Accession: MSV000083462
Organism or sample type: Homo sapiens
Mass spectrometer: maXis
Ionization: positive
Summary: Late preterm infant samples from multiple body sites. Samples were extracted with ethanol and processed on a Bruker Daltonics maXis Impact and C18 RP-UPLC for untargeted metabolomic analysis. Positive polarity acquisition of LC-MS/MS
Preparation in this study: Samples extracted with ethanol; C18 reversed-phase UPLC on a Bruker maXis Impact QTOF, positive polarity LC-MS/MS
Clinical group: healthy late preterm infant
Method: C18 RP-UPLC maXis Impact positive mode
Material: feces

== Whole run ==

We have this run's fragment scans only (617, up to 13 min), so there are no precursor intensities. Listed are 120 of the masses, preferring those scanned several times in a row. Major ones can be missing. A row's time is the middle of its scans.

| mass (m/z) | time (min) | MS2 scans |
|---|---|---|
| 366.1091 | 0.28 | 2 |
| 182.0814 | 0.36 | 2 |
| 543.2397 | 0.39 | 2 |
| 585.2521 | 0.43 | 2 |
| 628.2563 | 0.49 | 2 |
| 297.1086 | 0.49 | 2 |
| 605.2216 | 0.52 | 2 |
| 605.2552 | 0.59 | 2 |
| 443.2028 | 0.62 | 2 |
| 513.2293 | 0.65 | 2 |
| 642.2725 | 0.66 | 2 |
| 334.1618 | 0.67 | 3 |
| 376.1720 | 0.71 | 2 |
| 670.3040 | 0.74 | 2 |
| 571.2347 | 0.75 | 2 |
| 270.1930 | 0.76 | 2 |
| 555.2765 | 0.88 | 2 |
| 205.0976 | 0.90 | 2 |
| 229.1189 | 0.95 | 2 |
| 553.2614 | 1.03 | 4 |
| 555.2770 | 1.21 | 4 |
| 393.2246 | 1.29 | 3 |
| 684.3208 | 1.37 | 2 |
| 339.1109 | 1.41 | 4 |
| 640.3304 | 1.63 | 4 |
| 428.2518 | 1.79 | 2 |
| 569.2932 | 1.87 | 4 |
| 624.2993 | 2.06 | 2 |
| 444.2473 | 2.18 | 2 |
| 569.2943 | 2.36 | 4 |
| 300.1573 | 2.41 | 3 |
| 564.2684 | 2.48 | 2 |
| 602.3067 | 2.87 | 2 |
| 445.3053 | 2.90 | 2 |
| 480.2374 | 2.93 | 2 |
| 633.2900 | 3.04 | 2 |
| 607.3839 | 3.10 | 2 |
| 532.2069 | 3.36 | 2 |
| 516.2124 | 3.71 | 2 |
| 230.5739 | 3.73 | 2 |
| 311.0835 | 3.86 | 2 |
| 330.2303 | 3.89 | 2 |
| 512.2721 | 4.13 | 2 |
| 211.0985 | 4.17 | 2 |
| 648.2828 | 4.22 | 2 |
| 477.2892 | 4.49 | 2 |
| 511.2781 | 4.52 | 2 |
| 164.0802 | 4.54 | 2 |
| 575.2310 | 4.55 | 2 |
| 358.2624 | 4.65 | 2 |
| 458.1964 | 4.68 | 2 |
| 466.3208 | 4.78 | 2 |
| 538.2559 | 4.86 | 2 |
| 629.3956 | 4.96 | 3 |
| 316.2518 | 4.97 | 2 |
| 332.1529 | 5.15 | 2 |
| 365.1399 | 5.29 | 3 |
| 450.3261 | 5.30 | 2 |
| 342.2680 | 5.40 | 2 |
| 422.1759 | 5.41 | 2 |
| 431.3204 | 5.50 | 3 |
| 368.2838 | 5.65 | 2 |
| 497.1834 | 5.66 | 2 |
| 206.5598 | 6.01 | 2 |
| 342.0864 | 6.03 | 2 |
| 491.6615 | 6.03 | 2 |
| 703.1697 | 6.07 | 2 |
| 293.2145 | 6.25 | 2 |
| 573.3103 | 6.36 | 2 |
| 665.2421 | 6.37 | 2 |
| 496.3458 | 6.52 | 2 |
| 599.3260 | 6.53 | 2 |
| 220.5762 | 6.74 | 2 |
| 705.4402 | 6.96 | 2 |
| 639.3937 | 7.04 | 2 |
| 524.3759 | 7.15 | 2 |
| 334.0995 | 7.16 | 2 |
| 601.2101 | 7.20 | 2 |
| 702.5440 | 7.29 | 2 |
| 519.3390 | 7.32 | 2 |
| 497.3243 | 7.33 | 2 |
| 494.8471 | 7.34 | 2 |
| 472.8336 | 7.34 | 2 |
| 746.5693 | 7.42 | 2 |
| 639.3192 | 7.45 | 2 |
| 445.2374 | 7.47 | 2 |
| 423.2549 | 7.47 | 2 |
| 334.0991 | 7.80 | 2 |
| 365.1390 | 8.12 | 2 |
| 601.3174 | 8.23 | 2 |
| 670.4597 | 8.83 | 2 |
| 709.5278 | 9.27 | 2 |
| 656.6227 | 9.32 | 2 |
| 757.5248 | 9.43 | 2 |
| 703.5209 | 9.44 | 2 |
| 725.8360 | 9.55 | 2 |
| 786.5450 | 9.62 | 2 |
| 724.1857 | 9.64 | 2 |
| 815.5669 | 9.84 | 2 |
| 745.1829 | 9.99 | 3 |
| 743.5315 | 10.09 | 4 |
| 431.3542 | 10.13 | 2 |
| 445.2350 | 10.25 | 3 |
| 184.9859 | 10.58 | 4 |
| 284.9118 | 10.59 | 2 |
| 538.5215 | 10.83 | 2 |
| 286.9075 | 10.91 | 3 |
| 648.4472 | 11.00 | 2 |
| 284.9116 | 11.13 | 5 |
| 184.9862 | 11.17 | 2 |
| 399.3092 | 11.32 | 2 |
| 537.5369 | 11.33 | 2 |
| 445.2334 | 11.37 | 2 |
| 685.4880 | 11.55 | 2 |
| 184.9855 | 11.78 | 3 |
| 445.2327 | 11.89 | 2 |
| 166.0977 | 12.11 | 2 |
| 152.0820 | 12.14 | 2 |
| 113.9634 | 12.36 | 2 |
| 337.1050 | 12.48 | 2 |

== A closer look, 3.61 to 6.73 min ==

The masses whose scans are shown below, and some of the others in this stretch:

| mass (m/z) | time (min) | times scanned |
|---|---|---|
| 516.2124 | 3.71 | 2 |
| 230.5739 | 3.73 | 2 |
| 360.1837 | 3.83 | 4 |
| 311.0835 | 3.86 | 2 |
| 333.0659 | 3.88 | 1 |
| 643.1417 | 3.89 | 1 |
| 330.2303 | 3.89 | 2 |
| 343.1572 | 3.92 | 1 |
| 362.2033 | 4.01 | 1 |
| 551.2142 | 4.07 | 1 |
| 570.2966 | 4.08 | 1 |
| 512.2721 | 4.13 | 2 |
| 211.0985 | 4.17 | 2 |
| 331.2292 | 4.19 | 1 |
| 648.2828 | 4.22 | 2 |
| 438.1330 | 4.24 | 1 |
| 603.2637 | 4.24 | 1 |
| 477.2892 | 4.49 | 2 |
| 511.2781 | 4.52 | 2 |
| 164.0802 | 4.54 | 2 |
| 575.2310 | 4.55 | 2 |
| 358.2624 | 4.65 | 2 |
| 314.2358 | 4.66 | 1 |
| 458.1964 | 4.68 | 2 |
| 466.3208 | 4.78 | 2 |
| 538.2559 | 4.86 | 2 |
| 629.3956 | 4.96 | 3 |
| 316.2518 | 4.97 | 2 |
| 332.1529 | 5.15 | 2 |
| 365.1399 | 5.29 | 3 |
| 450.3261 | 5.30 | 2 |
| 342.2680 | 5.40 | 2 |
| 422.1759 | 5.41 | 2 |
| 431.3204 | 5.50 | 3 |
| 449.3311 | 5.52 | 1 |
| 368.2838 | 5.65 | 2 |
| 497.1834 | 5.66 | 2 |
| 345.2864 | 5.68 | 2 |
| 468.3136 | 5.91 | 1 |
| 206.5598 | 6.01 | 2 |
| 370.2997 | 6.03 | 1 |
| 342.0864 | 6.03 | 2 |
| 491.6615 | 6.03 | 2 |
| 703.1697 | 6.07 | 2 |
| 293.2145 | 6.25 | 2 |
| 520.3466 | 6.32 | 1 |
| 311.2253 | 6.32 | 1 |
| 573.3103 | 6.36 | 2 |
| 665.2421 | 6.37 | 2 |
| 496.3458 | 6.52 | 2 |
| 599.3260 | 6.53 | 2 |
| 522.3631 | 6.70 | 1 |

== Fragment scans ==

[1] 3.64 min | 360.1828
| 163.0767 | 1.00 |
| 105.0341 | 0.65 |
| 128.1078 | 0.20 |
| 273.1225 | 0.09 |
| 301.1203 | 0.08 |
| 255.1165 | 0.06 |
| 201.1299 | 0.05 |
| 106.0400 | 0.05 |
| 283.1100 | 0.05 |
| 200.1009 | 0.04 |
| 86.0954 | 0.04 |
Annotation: [M+NH4]+ of C20H22O5; best candidate, uncertain: Di(propylene glycol) dibenzoate, CC(COCC(C)OC(=O)c1ccccc1)OC(=O)c1ccccc1. (p = 0.60). Class: Benzene and substituted derivatives.
Ranked candidates for C20H22O5 [M+NH4]+:
- Di(propylene glycol) dibenzoate, CC(COCC(C)OC(=O)c1ccccc1)OC(=O)c1ccccc1, p=0.60
- 2-(2-benzoyloxypropoxy)propyl benzoate, CC(COC(=O)c1ccccc1)OCC(C)OC(=O)c1ccccc1, p=0.14
- 2-(1-benzoyloxypropan-2-yloxy)propyl benzoate, CC(COC(=O)c1ccccc1)OC(C)COC(=O)c1ccccc1, p=0.06
- 3-(3-benzoyloxypropoxy)propyl benzoate, O=C(OCCCOCCCOC(=O)c1ccccc1)c1ccccc1, p=0.04
- not listed, p=0.16
Peaks:
- 201.1299: C14H17O+
- 163.0767: C10H11O2+
- 105.0341: C7H5O+

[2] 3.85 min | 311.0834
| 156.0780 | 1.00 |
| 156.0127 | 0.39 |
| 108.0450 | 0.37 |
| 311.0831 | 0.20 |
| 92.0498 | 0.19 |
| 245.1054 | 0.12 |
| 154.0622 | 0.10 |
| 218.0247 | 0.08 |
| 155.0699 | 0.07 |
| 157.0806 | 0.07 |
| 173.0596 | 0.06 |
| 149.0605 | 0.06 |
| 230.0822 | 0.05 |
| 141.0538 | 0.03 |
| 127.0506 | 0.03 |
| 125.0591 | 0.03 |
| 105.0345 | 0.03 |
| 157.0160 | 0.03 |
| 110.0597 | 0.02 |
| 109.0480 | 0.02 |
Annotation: [M+H]+ of C12H14N4O4S, probably Sulfadimethoxine, COc1cc(NS(=O)(=O)c2ccc(N)cc2)nc(OC)n1. (p = 0.79). Class: Benzene and substituted derivatives.
Ranked candidates for C12H14N4O4S [M+H]+:
- Sulfadimethoxine, COc1cc(NS(=O)(=O)c2ccc(N)cc2)nc(OC)n1, p=0.79
- sulphamoprine, COc1cc(OC)nc(NS(=O)(=O)c2ccc(N)cc2)n1, p=0.09
- Sulfadoxine, COc1ncnc(NS(=O)(=O)c2ccc(N)cc2)c1OC, p=0.05
- not listed, p=0.07
Peaks:
- 311.0831: C12H15N4O4S+ precursor
- 245.1054: C12H13N4O2+ (H2O2S lost)
- 218.0247: C6H8N3O4S+ from *S(=O)(=O)Nc1cc(OC)nc(OC)n1
- 156.0780: C6H10N3O2+ from *Nc1cc(OC)nc(OC)n1
- 156.0127: C6H6NO2S+ from *S(=O)(=O)c1ccc(N)cc1
- 155.0699: C8H11O3+
- 154.0622: C6H8N3O2+ from *Nc1cc(OC)nc(OC)n1
- 149.0605: C9H9O2+
- 108.0450: C6H6NO+
- 92.0498: C6H6N+ from *c1ccc(N)cc1

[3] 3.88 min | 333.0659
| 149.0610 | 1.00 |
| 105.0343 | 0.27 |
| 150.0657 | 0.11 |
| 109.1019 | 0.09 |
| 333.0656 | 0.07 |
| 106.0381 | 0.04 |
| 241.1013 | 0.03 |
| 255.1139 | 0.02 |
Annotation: Elutes with scan 2, and together they fit one molecule, C12H14N4O4S, as [M+H]+ there and [M+Na]+ here. [M+Na]+ of C12H14N4O4S, probably Sulfadimethoxine, COc1cc(NS(=O)(=O)c2ccc(N)cc2)nc(OC)n1. (p = 0.74). Class: Benzene and substituted derivatives. Another ion of the same compound would help confirm this.
Peaks:
- 333.0656: C12H14N4NaO4S+ precursor
- 149.0610: C9H9O2+
- 109.1019: C8H13+
- 105.0343: C7H5O+

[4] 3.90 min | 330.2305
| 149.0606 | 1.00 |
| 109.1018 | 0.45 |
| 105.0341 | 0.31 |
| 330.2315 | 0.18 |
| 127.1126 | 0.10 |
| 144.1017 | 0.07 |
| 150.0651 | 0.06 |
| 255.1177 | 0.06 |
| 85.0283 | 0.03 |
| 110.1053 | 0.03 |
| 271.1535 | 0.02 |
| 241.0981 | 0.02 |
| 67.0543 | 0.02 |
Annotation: Ion formula probably C17H32NO5+. (p = 0.60).
Peaks:
- 330.2315: C17H32NO5+ precursor
- 149.0606: C9H9O2+
- 144.1017: C7H14NO2+
- 127.1126: C8H15O+
- 109.1018: C8H13+
- 105.0341: C7H5O+

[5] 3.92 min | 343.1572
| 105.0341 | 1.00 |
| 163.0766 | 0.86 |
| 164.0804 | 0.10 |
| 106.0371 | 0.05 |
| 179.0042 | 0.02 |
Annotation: [M+H]+ of C20H22O5; best candidate, uncertain: Di(propylene glycol) dibenzoate, CC(COCC(C)OC(=O)c1ccccc1)OC(=O)c1ccccc1. (p = 0.61). Class: Benzene and substituted derivatives.
Ranked candidates for C20H22O5 [M+H]+:
- Di(propylene glycol) dibenzoate, CC(COCC(C)OC(=O)c1ccccc1)OC(=O)c1ccccc1, p=0.61
- 2-(2-benzoyloxypropoxy)propyl benzoate, CC(COC(=O)c1ccccc1)OCC(C)OC(=O)c1ccccc1, p=0.11
- 3-(3-benzoyloxypropoxy)propyl benzoate, O=C(OCCCOCCCOC(=O)c1ccccc1)c1ccccc1, p=0.10
- 2-(1-benzoyloxypropan-2-yloxy)propyl benzoate, CC(COC(=O)c1ccccc1)OC(C)COC(=O)c1ccccc1, p=0.09
- not listed, p=0.09
Peaks:
- 163.0766: C10H11O2+
- 105.0341: C7H5O+

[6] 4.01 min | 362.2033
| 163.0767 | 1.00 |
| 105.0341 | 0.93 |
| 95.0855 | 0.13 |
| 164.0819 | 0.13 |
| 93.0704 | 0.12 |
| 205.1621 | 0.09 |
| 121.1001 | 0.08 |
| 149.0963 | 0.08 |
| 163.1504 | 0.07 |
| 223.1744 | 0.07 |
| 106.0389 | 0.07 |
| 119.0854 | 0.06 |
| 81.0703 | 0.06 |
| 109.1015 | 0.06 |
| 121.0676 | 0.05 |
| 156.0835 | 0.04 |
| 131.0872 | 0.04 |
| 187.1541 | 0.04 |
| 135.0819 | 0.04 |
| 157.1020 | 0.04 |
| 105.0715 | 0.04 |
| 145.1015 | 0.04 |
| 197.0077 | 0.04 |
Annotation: Small ions: 163.1504 C12H19+, 93.0704 C7H9+.

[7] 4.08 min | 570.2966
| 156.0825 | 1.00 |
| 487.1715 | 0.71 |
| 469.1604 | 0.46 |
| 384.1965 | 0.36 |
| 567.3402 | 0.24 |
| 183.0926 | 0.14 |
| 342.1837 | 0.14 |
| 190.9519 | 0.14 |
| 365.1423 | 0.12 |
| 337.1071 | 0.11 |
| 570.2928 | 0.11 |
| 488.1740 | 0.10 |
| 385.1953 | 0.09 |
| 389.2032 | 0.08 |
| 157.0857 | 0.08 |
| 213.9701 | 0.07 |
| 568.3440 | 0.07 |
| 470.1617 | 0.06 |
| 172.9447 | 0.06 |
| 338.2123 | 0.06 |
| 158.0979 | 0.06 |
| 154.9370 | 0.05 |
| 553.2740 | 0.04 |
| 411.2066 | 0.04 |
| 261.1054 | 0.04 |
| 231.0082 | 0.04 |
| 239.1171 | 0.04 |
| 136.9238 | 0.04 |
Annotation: Ion formula probably C29H40N5O7+. (p = 0.60). Class: Carboxylic acids and derivatives.
Peaks:
- 570.2928: C29H40N5O7+ precursor
- 385.1953: C18H29N2O7+
- 365.1423: C22H21O5+
- 261.1054: C17H13N2O+
- 183.0926: C12H11N2+
- 158.0979: C11H12N+
- 156.0825: C11H10N+

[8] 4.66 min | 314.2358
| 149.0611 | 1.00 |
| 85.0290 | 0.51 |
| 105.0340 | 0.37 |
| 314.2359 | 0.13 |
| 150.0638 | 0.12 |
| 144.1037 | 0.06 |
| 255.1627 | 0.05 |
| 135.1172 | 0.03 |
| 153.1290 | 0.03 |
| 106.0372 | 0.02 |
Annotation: acylcarnitine; CAR 10:1; C17H31NO4; [M+H]+.
Peaks:
- 314.2359: C17H32NO4+ precursor
- 255.1627: C14H23O4+ (C3H9N lost)
- 149.0611: C9H9O2+
- 144.1037: C7H14NO2+
- 105.0340: C7H5O+
- 85.0290: C4H5O2+

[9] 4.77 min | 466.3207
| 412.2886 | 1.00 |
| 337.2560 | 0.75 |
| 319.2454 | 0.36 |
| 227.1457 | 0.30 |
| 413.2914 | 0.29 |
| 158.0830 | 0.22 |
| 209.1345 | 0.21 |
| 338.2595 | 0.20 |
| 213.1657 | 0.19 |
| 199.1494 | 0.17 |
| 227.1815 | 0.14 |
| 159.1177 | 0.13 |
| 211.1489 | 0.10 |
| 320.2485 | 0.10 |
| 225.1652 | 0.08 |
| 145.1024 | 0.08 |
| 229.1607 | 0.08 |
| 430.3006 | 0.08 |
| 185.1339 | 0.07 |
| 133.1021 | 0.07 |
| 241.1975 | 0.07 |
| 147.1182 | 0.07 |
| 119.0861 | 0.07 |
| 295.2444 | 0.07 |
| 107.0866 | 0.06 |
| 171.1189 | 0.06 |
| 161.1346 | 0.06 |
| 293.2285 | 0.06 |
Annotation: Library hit: glycocholic acid; C26H43NO6; [M+H]+; CC(CCC(=O)NCC(=O)O)C1CCC2C3C(O)CC4CC(O)CCC4(C)C3CC(O)C12C. Alternative with the same formula: glycohyocholic acid (CC(CCC(=O)NCC(=O)O)C1CCC2C3C(O)C(O)C4CC(O)CCC4(C)C3CCC12C). Class: Steroids and steroid derivatives.
Peaks:
- 412.2886: C26H38NO3+ (3 H2O lost)
- 337.2560: C24H33O+
- 319.2454: C24H31+
- 241.1975: C18H25+
- 229.1607: C16H21O+
- 227.1815: C17H23+
- 227.1457: C16H19O+
- 225.1652: C17H21+
- 213.1657: C16H21+
- 211.1489: C16H19+
- 209.1345: C16H17+
- 199.1494: C15H19+
- 185.1339: C14H17+
- 171.1189: C13H15+
- 161.1346: C12H17+
- 159.1177: C12H15+
- 158.0830: C7H12NO3+
- 147.1182: C11H15+
- 145.1024: C11H13+
- 133.1021: C10H13+
- 119.0861: C9H11+
- 107.0866: C8H11+

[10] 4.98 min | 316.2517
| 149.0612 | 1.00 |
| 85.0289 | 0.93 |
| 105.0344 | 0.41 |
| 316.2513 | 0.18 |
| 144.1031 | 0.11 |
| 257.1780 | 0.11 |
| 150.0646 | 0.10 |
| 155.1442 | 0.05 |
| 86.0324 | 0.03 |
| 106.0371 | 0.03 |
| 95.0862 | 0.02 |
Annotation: Fragments are those of a acylcarnitine. Mass fits CAR 10:0, C17H33NO4, as [M+H]+.
Peaks:
- 316.2513: C17H34NO4+ precursor
- 257.1780: C14H25O4+ (C3H9N lost)
- 155.1442: C10H19O+
- 149.0612: C9H9O2+
- 144.1031: C7H14NO2+
- 105.0344: C7H5O+
- 85.0289: C4H5O2+

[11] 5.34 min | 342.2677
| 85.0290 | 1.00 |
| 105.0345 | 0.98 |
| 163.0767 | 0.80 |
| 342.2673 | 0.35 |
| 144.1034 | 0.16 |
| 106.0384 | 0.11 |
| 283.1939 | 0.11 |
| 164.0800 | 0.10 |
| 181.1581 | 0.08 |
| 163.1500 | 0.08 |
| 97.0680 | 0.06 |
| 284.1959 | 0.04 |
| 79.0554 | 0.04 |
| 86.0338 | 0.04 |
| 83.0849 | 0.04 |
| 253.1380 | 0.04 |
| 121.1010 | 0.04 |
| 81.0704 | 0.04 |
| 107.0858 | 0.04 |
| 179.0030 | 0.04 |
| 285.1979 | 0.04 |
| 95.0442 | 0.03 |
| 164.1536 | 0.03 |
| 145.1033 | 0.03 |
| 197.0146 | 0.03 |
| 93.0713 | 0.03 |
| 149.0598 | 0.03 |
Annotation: acylcarnitine; CAR 12:1; C19H35NO4; [M+H]+.
Peaks:
- 342.2673: C19H36NO4+ precursor
- 283.1939: C16H27O4+ (C3H9N lost)
- 181.1581: C12H21O+
- 163.1500: C12H19+
- 163.0767: C10H11O2+
- 144.1034: C7H14NO2+
- 105.0345: C7H5O+
- 85.0290: C4H5O2+
- 79.0554: C6H7+

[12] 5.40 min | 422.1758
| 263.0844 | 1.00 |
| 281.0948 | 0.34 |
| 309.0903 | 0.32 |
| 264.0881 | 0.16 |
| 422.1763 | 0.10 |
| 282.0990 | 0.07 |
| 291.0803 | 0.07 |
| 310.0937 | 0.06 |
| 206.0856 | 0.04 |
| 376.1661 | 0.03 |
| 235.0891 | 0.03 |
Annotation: Ion C23H24N3O5+, likely [M+H]+ of C23H23N3O5; structure open. (p = 0.90). Class: Harmala alkaloids.
Ranked candidates for C23H23N3O5 [M+H]+:
- CC(C)CC(NC(=O)c1cc2c([nH]c3ccccc32)c(-c2ccc(CO)o2)n1)C(=O)O (in silico), p=0.11
- CCC(C)C(NC(=O)c1cc2c([nH]c3ccccc32)c(-c2ccc(CO)o2)n1)C(=O)O (in silico), p=0.08
- not listed, p=0.81

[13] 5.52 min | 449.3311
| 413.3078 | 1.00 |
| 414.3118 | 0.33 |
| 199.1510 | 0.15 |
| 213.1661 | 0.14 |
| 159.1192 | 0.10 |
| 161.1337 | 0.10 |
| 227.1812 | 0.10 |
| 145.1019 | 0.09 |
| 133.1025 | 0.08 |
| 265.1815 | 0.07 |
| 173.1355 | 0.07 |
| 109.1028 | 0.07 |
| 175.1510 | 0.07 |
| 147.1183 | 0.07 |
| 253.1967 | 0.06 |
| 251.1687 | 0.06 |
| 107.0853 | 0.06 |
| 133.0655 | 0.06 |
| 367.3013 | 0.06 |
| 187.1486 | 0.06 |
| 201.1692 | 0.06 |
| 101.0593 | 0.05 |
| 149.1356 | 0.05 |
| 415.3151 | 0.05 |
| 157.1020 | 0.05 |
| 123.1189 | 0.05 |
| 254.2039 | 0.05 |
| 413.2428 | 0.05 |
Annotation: Likely CC(CCCC(CO)C(=O)O)C1CCC2C3C(O)CC4CC(O)CCC4(C)C3CC(O)C12C or a close isomer (C27H46O6, [M+H-H2O]+). (p = 0.71). Class: Steroids and steroid derivatives.
Peaks:
- 413.3078: C27H41O3+ (2 H2O lost)
- 367.3013: C26H39O+
- 265.1815: C16H25O3+
- 227.1812: C17H23+
- 213.1661: C16H21+
- 199.1510: C15H19+
- 187.1486: C14H19+
- 161.1337: C12H17+
- 157.1020: C12H13+
- 147.1183: C11H15+
- 145.1019: C11H13+
- 133.1025: C10H13+
- 133.0655: C9H9O+
- 123.1189: C9H15+
- 109.1028: C8H13+
- 107.0853: C8H11+
- 101.0593: C5H9O2+

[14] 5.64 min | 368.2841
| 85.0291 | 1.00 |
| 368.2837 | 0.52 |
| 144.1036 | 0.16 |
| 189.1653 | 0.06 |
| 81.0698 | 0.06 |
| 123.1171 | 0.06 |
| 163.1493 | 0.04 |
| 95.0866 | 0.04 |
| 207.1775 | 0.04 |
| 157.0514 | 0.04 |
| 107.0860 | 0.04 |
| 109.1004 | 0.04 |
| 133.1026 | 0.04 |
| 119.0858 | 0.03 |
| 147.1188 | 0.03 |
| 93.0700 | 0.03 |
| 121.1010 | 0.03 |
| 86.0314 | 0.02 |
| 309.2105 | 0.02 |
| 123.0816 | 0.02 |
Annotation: [M+H]+ of CAR 14:2, C21H37NO4 (rule-based lipid annotation). Double-bond position and branching are not determined.
Peaks:
- 368.2837: C21H38NO4+ precursor
- 189.1653: C14H21+
- 163.1493: C12H19+
- 144.1036: C7H14NO2+
- 123.1171: C9H15+
- 95.0866: C7H11+
- 85.0291: C4H5O2+
- 81.0698: C6H9+

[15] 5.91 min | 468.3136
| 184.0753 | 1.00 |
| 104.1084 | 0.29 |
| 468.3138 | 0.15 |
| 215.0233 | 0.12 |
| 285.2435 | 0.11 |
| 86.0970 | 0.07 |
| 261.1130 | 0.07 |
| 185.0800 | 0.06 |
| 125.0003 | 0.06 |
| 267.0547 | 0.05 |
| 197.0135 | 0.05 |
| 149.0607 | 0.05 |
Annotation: LPC 14:0, C22H46NO7P, [M+H]+; lysophosphatidylcholine by its class-specific fragments.
Peaks:
- 468.3138: C22H47NO7P+ precursor
- 285.2435: C17H33O3+
- 261.1130: C8H22O7P+
- 149.0607: C9H9O2+
- 125.0003: C2H6O4P+
- 104.1084: C5H14NO+
- 86.0970: C5H12N+

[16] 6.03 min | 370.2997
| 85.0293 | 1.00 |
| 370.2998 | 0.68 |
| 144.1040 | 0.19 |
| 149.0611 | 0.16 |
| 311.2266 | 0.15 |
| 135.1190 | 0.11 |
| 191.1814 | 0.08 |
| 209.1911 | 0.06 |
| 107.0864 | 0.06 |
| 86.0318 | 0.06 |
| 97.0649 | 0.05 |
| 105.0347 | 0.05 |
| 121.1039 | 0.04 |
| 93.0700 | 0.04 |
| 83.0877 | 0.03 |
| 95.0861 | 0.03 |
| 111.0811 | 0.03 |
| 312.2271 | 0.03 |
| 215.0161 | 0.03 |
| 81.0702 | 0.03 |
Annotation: acylcarnitine; CAR 14:1; C21H39NO4; [M+H]+. Double-bond position and branching are not determined.
Peaks:
- 370.2998: C21H40NO4+ precursor
- 209.1911: C14H25O+
- 191.1814: C14H23+
- 149.0611: C9H9O2+
- 144.1040: C7H14NO2+
- 135.1190: C10H15+
- 107.0864: C8H11+
- 105.0347: C7H5O+
- 97.0649: C6H9O+
- 85.0293: C4H5O2+

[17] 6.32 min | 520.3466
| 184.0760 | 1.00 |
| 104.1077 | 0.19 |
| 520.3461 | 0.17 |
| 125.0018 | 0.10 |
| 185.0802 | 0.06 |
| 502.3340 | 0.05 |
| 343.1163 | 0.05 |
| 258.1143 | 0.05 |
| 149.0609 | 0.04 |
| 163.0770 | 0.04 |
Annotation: Level 3: LPC 18:2 | C26H50NO7P | [M+H]+.
Peaks:
- 520.3461: C26H51NO7P+ precursor
- 502.3340: C26H49NO6P+ (H2O lost)
- 258.1143: C15H16NO3+
- 149.0609: C9H9O2+
- 125.0018: C2H6O4P+
- 104.1077: C5H14NO+

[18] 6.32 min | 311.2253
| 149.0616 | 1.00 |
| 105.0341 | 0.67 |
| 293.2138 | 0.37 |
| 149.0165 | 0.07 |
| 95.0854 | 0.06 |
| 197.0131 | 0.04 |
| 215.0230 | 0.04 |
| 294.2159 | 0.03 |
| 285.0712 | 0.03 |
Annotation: Ion formula C18H31O4+; adduct and structure open. (p = 0.90).
Peaks:
- 293.2138: C18H29O3+ (H2O lost)
- 149.0616: C9H9O2+
- 105.0341: C7H5O+
- 95.0854: C7H11+

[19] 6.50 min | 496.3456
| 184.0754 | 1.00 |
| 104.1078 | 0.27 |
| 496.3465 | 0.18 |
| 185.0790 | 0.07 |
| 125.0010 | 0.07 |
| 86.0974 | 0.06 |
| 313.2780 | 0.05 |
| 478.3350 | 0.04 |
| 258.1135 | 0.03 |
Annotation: [M+H]+ of LPC 16:0, C24H50NO7P (rule-based lipid annotation).
Peaks:
- 496.3465: C24H51NO7P+ precursor
- 125.0010: C2H6O4P+
- 104.1078: C5H14NO+
- 86.0974: C5H12N+

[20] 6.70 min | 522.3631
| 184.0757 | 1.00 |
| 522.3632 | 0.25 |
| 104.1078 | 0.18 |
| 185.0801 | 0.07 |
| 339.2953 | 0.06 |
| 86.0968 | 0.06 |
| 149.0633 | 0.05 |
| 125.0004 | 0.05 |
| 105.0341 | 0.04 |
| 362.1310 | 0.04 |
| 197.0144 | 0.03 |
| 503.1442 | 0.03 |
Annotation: Ion formula C26H53NO7P+; adduct and structure open. (p = 1.00). Class: Glycerophospholipids.
Peaks:
- 522.3632: C26H53NO7P+ precursor
- 125.0004: C2H6O4P+
- 105.0341: C7H5O+
- 104.1078: C5H14NO+
- 86.0968: C5H12N+

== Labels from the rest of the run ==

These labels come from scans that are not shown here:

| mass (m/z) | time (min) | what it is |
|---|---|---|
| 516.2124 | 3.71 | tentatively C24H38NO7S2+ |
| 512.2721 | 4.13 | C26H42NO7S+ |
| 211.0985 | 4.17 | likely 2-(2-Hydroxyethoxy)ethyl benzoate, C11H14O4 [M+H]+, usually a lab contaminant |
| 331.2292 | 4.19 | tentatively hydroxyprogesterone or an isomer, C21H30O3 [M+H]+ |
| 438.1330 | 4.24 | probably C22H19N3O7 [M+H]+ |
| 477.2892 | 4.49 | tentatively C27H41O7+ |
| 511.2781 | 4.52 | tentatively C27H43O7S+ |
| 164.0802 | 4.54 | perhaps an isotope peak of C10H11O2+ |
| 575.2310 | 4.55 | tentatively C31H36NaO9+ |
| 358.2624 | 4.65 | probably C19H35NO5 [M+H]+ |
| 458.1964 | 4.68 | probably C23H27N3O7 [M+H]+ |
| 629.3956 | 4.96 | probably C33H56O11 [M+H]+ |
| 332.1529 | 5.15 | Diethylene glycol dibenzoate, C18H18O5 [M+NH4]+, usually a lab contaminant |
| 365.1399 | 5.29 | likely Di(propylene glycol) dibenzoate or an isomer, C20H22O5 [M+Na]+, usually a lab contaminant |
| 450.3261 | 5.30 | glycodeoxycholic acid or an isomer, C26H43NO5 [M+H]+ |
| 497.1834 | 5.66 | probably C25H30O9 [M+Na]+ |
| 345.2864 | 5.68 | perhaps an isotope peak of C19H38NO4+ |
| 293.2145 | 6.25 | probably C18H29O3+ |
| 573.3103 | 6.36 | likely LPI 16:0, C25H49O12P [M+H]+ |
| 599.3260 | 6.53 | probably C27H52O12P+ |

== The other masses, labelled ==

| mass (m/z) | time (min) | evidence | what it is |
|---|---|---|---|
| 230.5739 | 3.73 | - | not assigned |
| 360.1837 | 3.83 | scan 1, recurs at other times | tentatively Di(propylene glycol) dibenzoate, C20H22O5 [M+NH4]+, usually a lab contaminant (perhaps background, or a peak's tail) |
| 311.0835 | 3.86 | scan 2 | likely Sulfadimethoxine, C12H14N4O4S [M+H]+, often an added standard |
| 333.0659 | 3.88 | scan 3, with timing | probably [M+Na]+ of the molecule that gives 311.0835 (likely Sulfadimethoxine), often an added standard |
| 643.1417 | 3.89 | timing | probably [2M+Na]+ of the molecule that gives 311.0835 (likely Sulfadimethoxine), often an added standard |
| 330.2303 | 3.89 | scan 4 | tentatively C17H32NO5+ |
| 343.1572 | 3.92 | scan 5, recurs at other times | tentatively Di(propylene glycol) dibenzoate, C20H22O5 [M+H]+, usually a lab contaminant (perhaps background, or a peak's tail) |
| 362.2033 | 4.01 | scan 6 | not assigned |
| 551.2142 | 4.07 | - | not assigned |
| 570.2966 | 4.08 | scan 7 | tentatively C29H40N5O7+ |
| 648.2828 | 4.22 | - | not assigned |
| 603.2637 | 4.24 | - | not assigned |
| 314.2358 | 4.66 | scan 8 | CAR 10:1, C17H31NO4 [M+H]+ |
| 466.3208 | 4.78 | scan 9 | putatively glycocholic acid or an isomer, C26H43NO6 [M+H]+ |
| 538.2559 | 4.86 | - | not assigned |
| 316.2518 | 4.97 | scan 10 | CAR 10:0, C17H33NO4 [M+H]+ |
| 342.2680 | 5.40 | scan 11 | CAR 12:1, C19H35NO4 [M+H]+ |
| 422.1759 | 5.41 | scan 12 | probably C23H23N3O5 [M+H]+ |
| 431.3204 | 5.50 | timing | probably [M+H-2H2O]+ of the molecule that gives 449.3311 (C27H46O6) |
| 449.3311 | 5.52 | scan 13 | likely CC(CCCC(CO)C(=O)O)C1CCC2C3C(O)CC4CC(O)CCC4(C)C3CC(O)C12C or an isomer, C27H46O6 [M+H-H2O]+ |
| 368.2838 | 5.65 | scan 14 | CAR 14:2, C21H37NO4 [M+H]+ |
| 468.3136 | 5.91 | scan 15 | LPC 14:0, C22H46NO7P [M+H]+ |
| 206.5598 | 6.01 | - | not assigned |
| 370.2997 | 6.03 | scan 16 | CAR 14:1, C21H39NO4 [M+H]+ |
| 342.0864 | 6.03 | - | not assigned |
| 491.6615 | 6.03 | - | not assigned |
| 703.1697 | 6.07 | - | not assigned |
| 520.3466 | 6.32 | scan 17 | LPC 18:2, C26H50NO7P [M+H]+ |
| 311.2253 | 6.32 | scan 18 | C18H31O4+ |
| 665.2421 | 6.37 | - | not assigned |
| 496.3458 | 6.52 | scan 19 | LPC 16:0, C24H50NO7P [M+H]+ |
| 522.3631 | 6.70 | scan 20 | C26H53NO7P+ |

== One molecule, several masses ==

- At 3.86 min, 3 masses probably come from one molecule, likely Sulfadimethoxine (C12H14N4O4S), often an added standard: 311.0835 [M+H]+, 333.0659 [M+Na]+ and 643.1417 [2M+Na]+.
- At 5.52 min, 2 masses probably come from one molecule, likely CC(CCCC(CO)C(=O)O)C1CCC2C3C(O)CC4CC(O)CCC4(C)C3CC(O)C12C or an isomer (C27H46O6): 449.3311 [M+H-H2O]+ and 431.3204 [M+H-2H2O]+.